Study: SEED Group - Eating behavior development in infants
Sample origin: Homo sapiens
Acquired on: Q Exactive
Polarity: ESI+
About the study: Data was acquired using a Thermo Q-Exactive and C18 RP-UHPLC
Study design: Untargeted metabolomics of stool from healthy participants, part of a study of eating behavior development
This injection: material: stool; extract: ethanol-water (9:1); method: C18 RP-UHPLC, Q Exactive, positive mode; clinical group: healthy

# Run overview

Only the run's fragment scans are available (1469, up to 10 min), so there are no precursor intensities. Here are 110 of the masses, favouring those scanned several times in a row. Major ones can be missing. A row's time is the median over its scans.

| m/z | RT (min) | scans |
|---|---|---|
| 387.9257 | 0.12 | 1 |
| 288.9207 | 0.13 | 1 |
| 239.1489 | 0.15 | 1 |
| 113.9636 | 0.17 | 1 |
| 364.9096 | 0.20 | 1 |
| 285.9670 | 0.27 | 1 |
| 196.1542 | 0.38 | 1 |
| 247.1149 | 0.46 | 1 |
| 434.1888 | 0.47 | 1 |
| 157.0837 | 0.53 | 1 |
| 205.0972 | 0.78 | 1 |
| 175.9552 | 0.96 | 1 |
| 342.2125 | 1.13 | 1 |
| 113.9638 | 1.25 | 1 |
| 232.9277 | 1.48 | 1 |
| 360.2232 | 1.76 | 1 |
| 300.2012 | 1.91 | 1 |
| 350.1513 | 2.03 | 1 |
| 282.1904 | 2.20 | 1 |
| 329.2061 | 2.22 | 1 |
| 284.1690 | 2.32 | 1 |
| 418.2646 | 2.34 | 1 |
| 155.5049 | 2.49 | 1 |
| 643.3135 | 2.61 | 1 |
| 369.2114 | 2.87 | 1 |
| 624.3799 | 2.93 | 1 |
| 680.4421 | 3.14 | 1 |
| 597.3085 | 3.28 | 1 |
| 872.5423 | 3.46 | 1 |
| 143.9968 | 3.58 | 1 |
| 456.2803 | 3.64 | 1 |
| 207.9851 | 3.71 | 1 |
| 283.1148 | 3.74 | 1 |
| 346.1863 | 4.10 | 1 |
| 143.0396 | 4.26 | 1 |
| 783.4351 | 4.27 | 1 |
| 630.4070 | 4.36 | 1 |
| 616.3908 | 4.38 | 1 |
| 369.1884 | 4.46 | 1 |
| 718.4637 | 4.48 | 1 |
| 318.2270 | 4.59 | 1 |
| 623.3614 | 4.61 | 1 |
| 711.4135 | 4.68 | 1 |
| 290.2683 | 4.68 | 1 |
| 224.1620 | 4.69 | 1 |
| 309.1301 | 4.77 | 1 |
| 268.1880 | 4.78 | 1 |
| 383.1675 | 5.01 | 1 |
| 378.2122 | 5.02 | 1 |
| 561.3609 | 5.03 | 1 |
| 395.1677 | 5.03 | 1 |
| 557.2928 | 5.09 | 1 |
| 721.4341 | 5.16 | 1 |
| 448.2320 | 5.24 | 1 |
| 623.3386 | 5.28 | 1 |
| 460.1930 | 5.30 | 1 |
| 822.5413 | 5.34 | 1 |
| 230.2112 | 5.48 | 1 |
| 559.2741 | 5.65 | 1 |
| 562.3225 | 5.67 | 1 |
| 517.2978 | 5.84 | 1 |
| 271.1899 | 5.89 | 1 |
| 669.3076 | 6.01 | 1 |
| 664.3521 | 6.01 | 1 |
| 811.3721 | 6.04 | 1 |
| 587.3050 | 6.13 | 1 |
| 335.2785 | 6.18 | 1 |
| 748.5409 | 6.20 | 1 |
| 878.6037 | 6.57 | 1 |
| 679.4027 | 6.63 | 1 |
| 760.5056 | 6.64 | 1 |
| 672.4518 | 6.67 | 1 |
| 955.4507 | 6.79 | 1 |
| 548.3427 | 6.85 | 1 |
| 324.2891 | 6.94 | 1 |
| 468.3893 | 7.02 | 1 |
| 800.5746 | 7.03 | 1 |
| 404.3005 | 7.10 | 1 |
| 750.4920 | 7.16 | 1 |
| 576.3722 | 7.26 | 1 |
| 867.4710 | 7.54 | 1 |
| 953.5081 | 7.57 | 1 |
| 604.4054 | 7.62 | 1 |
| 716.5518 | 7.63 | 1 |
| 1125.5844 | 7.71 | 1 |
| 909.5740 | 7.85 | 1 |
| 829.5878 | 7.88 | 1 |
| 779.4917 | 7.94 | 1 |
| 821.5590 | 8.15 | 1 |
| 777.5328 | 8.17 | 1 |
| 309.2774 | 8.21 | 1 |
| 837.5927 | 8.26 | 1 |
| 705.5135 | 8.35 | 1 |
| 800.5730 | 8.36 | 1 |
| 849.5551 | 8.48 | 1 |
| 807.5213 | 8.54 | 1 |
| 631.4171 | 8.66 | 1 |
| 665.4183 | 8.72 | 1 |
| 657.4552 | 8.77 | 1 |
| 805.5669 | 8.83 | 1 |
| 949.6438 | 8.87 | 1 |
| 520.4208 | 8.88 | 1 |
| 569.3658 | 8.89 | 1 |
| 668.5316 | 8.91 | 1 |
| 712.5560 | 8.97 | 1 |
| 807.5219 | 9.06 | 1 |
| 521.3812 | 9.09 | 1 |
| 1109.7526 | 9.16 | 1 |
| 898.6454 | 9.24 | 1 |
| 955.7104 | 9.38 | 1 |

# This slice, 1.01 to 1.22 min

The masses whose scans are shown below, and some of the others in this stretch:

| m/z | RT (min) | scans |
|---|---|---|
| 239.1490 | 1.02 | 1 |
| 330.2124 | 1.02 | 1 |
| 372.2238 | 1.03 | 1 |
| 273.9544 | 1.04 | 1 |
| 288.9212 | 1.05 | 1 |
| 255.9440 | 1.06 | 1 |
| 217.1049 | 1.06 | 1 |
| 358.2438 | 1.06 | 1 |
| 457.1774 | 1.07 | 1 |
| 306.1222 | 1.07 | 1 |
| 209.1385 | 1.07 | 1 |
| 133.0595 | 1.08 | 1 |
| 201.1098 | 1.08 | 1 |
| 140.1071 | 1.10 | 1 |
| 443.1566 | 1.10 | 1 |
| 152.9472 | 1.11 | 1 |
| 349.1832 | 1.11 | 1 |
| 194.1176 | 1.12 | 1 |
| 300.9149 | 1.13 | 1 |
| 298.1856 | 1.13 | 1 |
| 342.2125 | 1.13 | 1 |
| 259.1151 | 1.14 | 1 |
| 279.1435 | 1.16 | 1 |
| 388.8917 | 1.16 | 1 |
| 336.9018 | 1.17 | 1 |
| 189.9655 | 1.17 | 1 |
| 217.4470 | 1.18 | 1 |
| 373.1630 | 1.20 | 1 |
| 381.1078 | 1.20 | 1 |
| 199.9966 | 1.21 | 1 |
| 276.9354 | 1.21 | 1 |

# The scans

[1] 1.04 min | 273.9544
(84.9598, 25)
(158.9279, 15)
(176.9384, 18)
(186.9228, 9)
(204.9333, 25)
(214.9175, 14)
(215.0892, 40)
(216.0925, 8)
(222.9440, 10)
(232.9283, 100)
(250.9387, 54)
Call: Reads as inorganic or metal-containing ion. (p = 0.80)

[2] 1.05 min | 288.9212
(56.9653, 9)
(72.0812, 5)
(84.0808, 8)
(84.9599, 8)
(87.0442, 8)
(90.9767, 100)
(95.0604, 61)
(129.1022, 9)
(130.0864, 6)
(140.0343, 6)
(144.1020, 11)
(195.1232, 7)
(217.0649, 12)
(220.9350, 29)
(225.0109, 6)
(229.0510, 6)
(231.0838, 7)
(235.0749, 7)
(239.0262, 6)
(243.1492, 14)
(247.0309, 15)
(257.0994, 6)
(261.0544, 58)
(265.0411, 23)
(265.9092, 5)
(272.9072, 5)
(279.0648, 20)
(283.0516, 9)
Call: Reads as inorganic or metal-containing ion. This scan alone may not settle the call. (p = 0.78)

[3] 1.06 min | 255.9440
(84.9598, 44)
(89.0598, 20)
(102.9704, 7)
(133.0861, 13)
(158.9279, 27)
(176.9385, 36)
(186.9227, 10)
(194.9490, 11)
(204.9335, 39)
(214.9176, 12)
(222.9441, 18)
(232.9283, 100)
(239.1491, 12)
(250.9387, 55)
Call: Reads as inorganic or metal-containing ion. (p = 0.80)

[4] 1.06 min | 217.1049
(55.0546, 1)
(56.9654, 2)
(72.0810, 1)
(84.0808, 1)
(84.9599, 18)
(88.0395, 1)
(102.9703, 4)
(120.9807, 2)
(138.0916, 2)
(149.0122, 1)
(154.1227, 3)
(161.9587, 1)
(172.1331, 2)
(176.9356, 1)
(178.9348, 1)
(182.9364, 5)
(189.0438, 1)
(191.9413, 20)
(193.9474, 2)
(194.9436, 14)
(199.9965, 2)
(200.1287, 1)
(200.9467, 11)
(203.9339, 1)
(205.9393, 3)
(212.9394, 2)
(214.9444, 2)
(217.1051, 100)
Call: Reads as inorganic or metal-containing ion. (p = 0.80)

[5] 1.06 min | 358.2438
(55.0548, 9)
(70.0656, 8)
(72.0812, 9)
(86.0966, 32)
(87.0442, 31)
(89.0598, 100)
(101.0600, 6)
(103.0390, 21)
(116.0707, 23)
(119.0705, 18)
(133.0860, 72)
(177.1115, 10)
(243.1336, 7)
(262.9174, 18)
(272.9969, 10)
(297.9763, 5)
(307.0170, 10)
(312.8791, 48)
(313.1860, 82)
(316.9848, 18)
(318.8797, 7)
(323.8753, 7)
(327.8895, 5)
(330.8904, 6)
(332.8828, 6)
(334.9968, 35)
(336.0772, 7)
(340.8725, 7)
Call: Ion formula probably C15H36NO8+. This scan alone may not settle the call. (p = 0.77).
Annotated peaks: m/z 55.0548 C4H7+; m/z 87.0442 C4H7O2+; m/z 89.0598 C4H9O2+; m/z 101.0600 C5H9O2+; m/z 103.0390 C4H7O3+; m/z 119.0705 C5H11O3+; m/z 177.1115 C8H17O4+; m/z 313.1860 C13H29O8+

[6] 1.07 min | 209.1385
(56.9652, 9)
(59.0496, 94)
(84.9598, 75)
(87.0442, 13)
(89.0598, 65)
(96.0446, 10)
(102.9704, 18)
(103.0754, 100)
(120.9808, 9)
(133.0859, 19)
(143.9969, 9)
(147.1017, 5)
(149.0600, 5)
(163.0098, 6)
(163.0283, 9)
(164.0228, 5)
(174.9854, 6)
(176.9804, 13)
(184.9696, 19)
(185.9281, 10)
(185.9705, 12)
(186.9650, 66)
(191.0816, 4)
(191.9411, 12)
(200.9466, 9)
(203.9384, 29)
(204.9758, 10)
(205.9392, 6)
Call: [M+H]+ of C9H20O5, probably COCCOCCOCCOCCO. (p = 0.73). Class: Organooxygen compounds.
Chance of each structure for C9H20O5 [M+H]+: 73% COCCOCCOCCOCCO; 27% not listed
Annotated peaks: m/z 59.0496 C3H7O+; m/z 87.0442 C4H7O2+; m/z 89.0598 C4H9O2+; m/z 103.0754 C5H11O2+ (piece *CCOCCOC); m/z 147.1017 C7H15O3+ (piece *CCOCCOCCOC)

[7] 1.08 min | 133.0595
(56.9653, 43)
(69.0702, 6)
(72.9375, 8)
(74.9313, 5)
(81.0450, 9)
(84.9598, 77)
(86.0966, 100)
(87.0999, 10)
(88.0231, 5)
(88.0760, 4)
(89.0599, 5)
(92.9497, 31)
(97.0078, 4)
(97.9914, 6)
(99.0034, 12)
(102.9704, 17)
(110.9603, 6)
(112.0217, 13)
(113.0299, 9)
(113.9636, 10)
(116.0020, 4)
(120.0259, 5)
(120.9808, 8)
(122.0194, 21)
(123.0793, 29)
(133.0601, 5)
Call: Small ions: 89.0599 C4H9O2+, 81.0450 C4H5N2+.

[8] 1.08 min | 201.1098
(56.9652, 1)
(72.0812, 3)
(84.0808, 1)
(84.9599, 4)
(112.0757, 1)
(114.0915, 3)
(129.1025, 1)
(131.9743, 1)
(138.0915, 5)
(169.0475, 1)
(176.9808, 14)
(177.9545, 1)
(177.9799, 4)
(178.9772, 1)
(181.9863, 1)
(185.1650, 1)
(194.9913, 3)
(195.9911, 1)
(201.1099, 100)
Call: Small ions: 129.1025 C6H13N2O+, 84.0808 C5H10N+, 72.0812 C4H10N+.

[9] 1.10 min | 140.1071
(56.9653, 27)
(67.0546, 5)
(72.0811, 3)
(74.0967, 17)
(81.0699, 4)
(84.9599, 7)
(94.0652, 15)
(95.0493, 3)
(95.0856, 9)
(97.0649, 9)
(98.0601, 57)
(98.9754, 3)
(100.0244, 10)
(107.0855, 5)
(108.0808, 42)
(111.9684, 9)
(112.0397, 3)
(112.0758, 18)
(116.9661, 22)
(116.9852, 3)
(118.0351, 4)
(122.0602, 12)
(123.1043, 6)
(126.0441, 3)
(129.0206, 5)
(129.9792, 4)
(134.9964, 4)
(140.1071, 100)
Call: Likely formula C8H13NO ([M+H]+, ion C8H14NO+). (p = 0.94).
Annotated peaks: m/z 67.0546 C5H7+; m/z 72.0811 C4H10N+; m/z 74.0967 C4H12N+; m/z 81.0699 C6H9+; m/z 94.0652 C6H8N+; m/z 95.0493 C6H7O+; m/z 95.0856 C7H11+; m/z 97.0649 C6H9O+; m/z 98.0601 C5H8NO+; m/z 108.0808 C7H10N+; m/z 112.0758 C6H10NO+; m/z 140.1071 C8H14NO+ precursor

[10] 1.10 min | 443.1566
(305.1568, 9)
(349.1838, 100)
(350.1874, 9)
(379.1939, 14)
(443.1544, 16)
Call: Formula candidates: C16H28N4NaO7S+ 0.08.

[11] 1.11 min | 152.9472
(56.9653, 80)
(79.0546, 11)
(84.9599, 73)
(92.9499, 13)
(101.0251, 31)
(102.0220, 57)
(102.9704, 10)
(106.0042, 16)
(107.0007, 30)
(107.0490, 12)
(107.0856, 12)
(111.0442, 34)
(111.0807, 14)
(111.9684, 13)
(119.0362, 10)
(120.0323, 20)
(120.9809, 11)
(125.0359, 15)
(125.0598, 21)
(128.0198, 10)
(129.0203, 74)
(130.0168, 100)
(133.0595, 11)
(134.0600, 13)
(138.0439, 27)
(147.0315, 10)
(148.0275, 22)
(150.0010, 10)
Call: No confident match or formula.

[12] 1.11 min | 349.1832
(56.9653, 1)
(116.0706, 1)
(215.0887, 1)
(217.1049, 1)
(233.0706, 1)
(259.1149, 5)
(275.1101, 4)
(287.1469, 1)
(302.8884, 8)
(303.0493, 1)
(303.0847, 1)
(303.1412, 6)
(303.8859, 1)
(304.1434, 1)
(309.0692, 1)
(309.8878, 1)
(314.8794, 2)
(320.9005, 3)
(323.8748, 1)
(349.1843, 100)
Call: Ion formula probably C14H30NaO8+. (p = 0.61).
Chance of each structure for C14H30O8 [M+Na]+: 5% CCOOCC(COCCO)(COCCOC)COOCC; 4% heptaethylene glycol, OCCOCCOCCOCCOCCOCCOCCO; 3% OCCCOCC(COCCO)(COCCO)COCCO (in silico); 88% not listed
Annotated peaks: m/z 215.0887 C8H16NaO5+; m/z 217.1049 C8H18NaO5+; m/z 259.1149 C10H20NaO6+; m/z 275.1101 C10H20NaO7+; m/z 287.1469 C12H24NaO6+; m/z 303.1412 C12H24NaO7+; m/z 349.1843 C14H30NaO8+ precursor

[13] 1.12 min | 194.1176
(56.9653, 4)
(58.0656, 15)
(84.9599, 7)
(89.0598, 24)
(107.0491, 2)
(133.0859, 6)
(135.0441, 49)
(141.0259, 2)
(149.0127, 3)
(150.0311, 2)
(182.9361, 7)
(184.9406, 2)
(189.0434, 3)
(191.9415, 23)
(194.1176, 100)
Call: Composition C11H16NO2+; not identified further. (p = 0.99).
Chance of each structure for C11H16NO2 [M]+: 27% (4-carboxyphenyl)methyl-trimethylazanium, C[N+](C)(C)Cc1ccc(C(=O)O)cc1; 73% not listed
Annotated peaks: m/z 58.0656 C3H8N+; m/z 107.0491 C7H7O+; m/z 135.0441 C8H7O2+; m/z 194.1176 C11H16NO2+ precursor

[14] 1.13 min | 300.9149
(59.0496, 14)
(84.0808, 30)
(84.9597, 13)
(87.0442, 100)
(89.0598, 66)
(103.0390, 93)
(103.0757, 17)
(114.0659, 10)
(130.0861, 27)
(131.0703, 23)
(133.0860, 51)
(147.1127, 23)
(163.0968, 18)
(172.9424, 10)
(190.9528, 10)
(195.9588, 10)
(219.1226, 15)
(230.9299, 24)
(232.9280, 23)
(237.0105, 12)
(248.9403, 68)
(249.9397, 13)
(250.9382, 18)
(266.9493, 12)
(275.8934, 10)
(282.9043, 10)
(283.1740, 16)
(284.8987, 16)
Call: Precursor loses H2O to 282.9043. Small ions: 89.0598 C4H9O2+, 87.0442 C4H7O2+, 84.0808 C5H10N+, 59.0496 C3H7O+. Possible markers: 89.0598 (polyethylene glycol unit), 84.0808 (lysine or pipecolate immonium).

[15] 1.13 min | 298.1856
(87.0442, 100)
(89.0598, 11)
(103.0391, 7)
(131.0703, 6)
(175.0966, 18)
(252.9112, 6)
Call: Likely formula C12H24O7 ([M+NH4]+, ion C12H28NO7+). (p = 0.98).
Chance of each structure for C12H24O7 [M+NH4]+: 13% O=CCOCCOCCOCCOCCOCCO; 6% 1,4,7,10,13,16-hexaoxacyclooctadecan-2-ol, OC1COCCOCCOCCOCCOCCO1; 81% not listed
Annotated peaks: m/z 87.0442 C4H7O2+; m/z 89.0598 C4H9O2+; m/z 103.0391 C4H7O3+; m/z 131.0703 C6H11O3+

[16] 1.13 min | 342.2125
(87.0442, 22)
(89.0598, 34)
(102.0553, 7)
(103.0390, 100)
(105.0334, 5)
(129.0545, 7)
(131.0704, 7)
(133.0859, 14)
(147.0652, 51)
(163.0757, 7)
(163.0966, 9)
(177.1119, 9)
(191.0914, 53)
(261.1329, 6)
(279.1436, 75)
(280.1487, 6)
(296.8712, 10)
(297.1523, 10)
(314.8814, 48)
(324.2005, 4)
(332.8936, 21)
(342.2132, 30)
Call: Likely formula C14H28O8 ([M+NH4]+, ion C14H32NO8+). (p = 0.90).
Chance of each structure for C14H28O8 [M+NH4]+: 7% CCOC(=O)COCCOCCOCCOCCOCCO; 5% CCOC(COCCOCCOCCOCC(=O)O)OCC (in silico); 88% not listed
Annotated peaks: m/z 87.0442 C4H7O2+; m/z 89.0598 C4H9O2+; m/z 103.0390 C4H7O3+; m/z 105.0334 C7H5O+; m/z 129.0545 C6H9O3+; m/z 131.0704 C6H11O3+; m/z 147.0652 C6H11O4+; m/z 163.0757 C10H11O2+; m/z 163.0966 C7H15O4+; m/z 177.1119 C8H17O4+; m/z 261.1329 C12H21O6+; m/z 279.1436 C12H23O7+; m/z 324.2005 C14H30NO7+; m/z 342.2132 C14H32NO8+ precursor

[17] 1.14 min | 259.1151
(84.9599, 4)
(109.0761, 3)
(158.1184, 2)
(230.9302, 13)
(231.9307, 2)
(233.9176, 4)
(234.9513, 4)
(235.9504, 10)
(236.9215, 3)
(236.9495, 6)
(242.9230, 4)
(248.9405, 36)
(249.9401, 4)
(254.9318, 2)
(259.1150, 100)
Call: Reads as inorganic or metal-containing ion. (p = 0.80)

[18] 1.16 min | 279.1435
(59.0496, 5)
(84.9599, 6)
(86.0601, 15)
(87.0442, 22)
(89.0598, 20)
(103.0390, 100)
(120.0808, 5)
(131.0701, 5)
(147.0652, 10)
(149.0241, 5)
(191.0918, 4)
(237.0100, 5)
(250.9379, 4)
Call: Ion formula probably C12H23O7+. (p = 0.50).
Chance of each structure for C12H22O7 [M+H]+: 43% 1,4,7,10,13,16-hexaoxacyclooctadecan-2-one, O=C1COCCOCCOCCOCCOCCO1; 57% not listed
Annotated peaks: m/z 59.0496 C3H7O+; m/z 87.0442 C4H7O2+; m/z 89.0598 C4H9O2+; m/z 103.0390 C4H7O3+; m/z 131.0701 C6H11O3+; m/z 147.0652 C6H11O4+; m/z 149.0241 C8H5O3+; m/z 191.0918 C8H15O5+

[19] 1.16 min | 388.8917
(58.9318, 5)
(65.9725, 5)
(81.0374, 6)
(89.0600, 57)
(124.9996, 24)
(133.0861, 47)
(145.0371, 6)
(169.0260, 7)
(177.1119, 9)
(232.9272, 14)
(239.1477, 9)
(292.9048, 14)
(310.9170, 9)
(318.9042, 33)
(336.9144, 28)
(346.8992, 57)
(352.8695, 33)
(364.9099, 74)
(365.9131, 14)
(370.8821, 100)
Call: Reads as inorganic or metal-containing ion. (p = 0.65)

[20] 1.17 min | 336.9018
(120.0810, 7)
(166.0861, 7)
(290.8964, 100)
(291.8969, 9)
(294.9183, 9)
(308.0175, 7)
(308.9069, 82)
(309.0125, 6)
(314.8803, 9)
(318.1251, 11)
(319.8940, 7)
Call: Reads as inorganic or metal-containing ion. (p = 0.80)

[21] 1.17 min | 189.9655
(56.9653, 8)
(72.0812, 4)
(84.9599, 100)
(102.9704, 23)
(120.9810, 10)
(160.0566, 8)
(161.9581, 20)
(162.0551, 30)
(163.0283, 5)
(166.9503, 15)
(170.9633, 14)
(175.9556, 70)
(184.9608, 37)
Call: Reads as inorganic or metal-containing ion. (p = 0.80)

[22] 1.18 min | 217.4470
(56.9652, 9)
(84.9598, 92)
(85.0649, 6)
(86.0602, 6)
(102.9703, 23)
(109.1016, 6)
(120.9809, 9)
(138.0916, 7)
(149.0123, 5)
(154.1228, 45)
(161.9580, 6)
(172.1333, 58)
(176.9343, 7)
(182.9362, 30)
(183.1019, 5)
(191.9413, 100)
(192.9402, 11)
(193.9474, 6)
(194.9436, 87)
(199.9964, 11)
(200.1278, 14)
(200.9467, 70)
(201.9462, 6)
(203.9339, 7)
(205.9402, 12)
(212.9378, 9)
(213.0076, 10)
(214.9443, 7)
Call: Unknown.

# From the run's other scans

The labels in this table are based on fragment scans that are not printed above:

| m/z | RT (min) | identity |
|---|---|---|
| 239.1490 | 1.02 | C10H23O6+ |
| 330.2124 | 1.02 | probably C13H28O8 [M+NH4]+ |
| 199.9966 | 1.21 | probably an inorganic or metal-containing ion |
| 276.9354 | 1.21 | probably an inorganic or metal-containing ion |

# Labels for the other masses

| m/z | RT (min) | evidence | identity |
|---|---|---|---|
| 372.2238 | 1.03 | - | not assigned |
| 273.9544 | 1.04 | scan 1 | probably an inorganic or metal-containing ion |
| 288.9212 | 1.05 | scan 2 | probably an inorganic or metal-containing ion |
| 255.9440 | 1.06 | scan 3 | probably an inorganic or metal-containing ion |
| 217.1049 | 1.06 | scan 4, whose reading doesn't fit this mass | not assigned |
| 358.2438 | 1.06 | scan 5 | tentatively C15H36NO8+ |
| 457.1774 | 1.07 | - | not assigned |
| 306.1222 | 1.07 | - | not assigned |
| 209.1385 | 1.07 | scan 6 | likely COCCOCCOCCOCCO, C9H20O5 [M+H]+, usually a lab contaminant |
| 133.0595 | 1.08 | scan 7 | not assigned |
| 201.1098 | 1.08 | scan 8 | not assigned |
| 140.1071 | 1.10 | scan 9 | probably C8H13NO [M+H]+ |
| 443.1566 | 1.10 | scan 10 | not assigned |
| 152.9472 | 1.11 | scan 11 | not assigned |
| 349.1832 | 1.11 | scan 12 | tentatively C14H30NaO8+ |
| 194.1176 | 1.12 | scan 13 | C11H16NO2+ |
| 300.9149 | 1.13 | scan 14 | not assigned |
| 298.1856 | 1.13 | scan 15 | probably C12H24O7 [M+NH4]+ |
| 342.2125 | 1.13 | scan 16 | probably C14H28O8 [M+NH4]+ |
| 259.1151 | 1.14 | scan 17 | probably an inorganic or metal-containing ion |
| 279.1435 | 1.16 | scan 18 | tentatively C12H23O7+ |
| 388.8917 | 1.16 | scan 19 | probably an inorganic or metal-containing ion |
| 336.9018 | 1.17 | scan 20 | probably an inorganic or metal-containing ion |
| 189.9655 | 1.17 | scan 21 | probably an inorganic or metal-containing ion |
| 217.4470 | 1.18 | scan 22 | not assigned |
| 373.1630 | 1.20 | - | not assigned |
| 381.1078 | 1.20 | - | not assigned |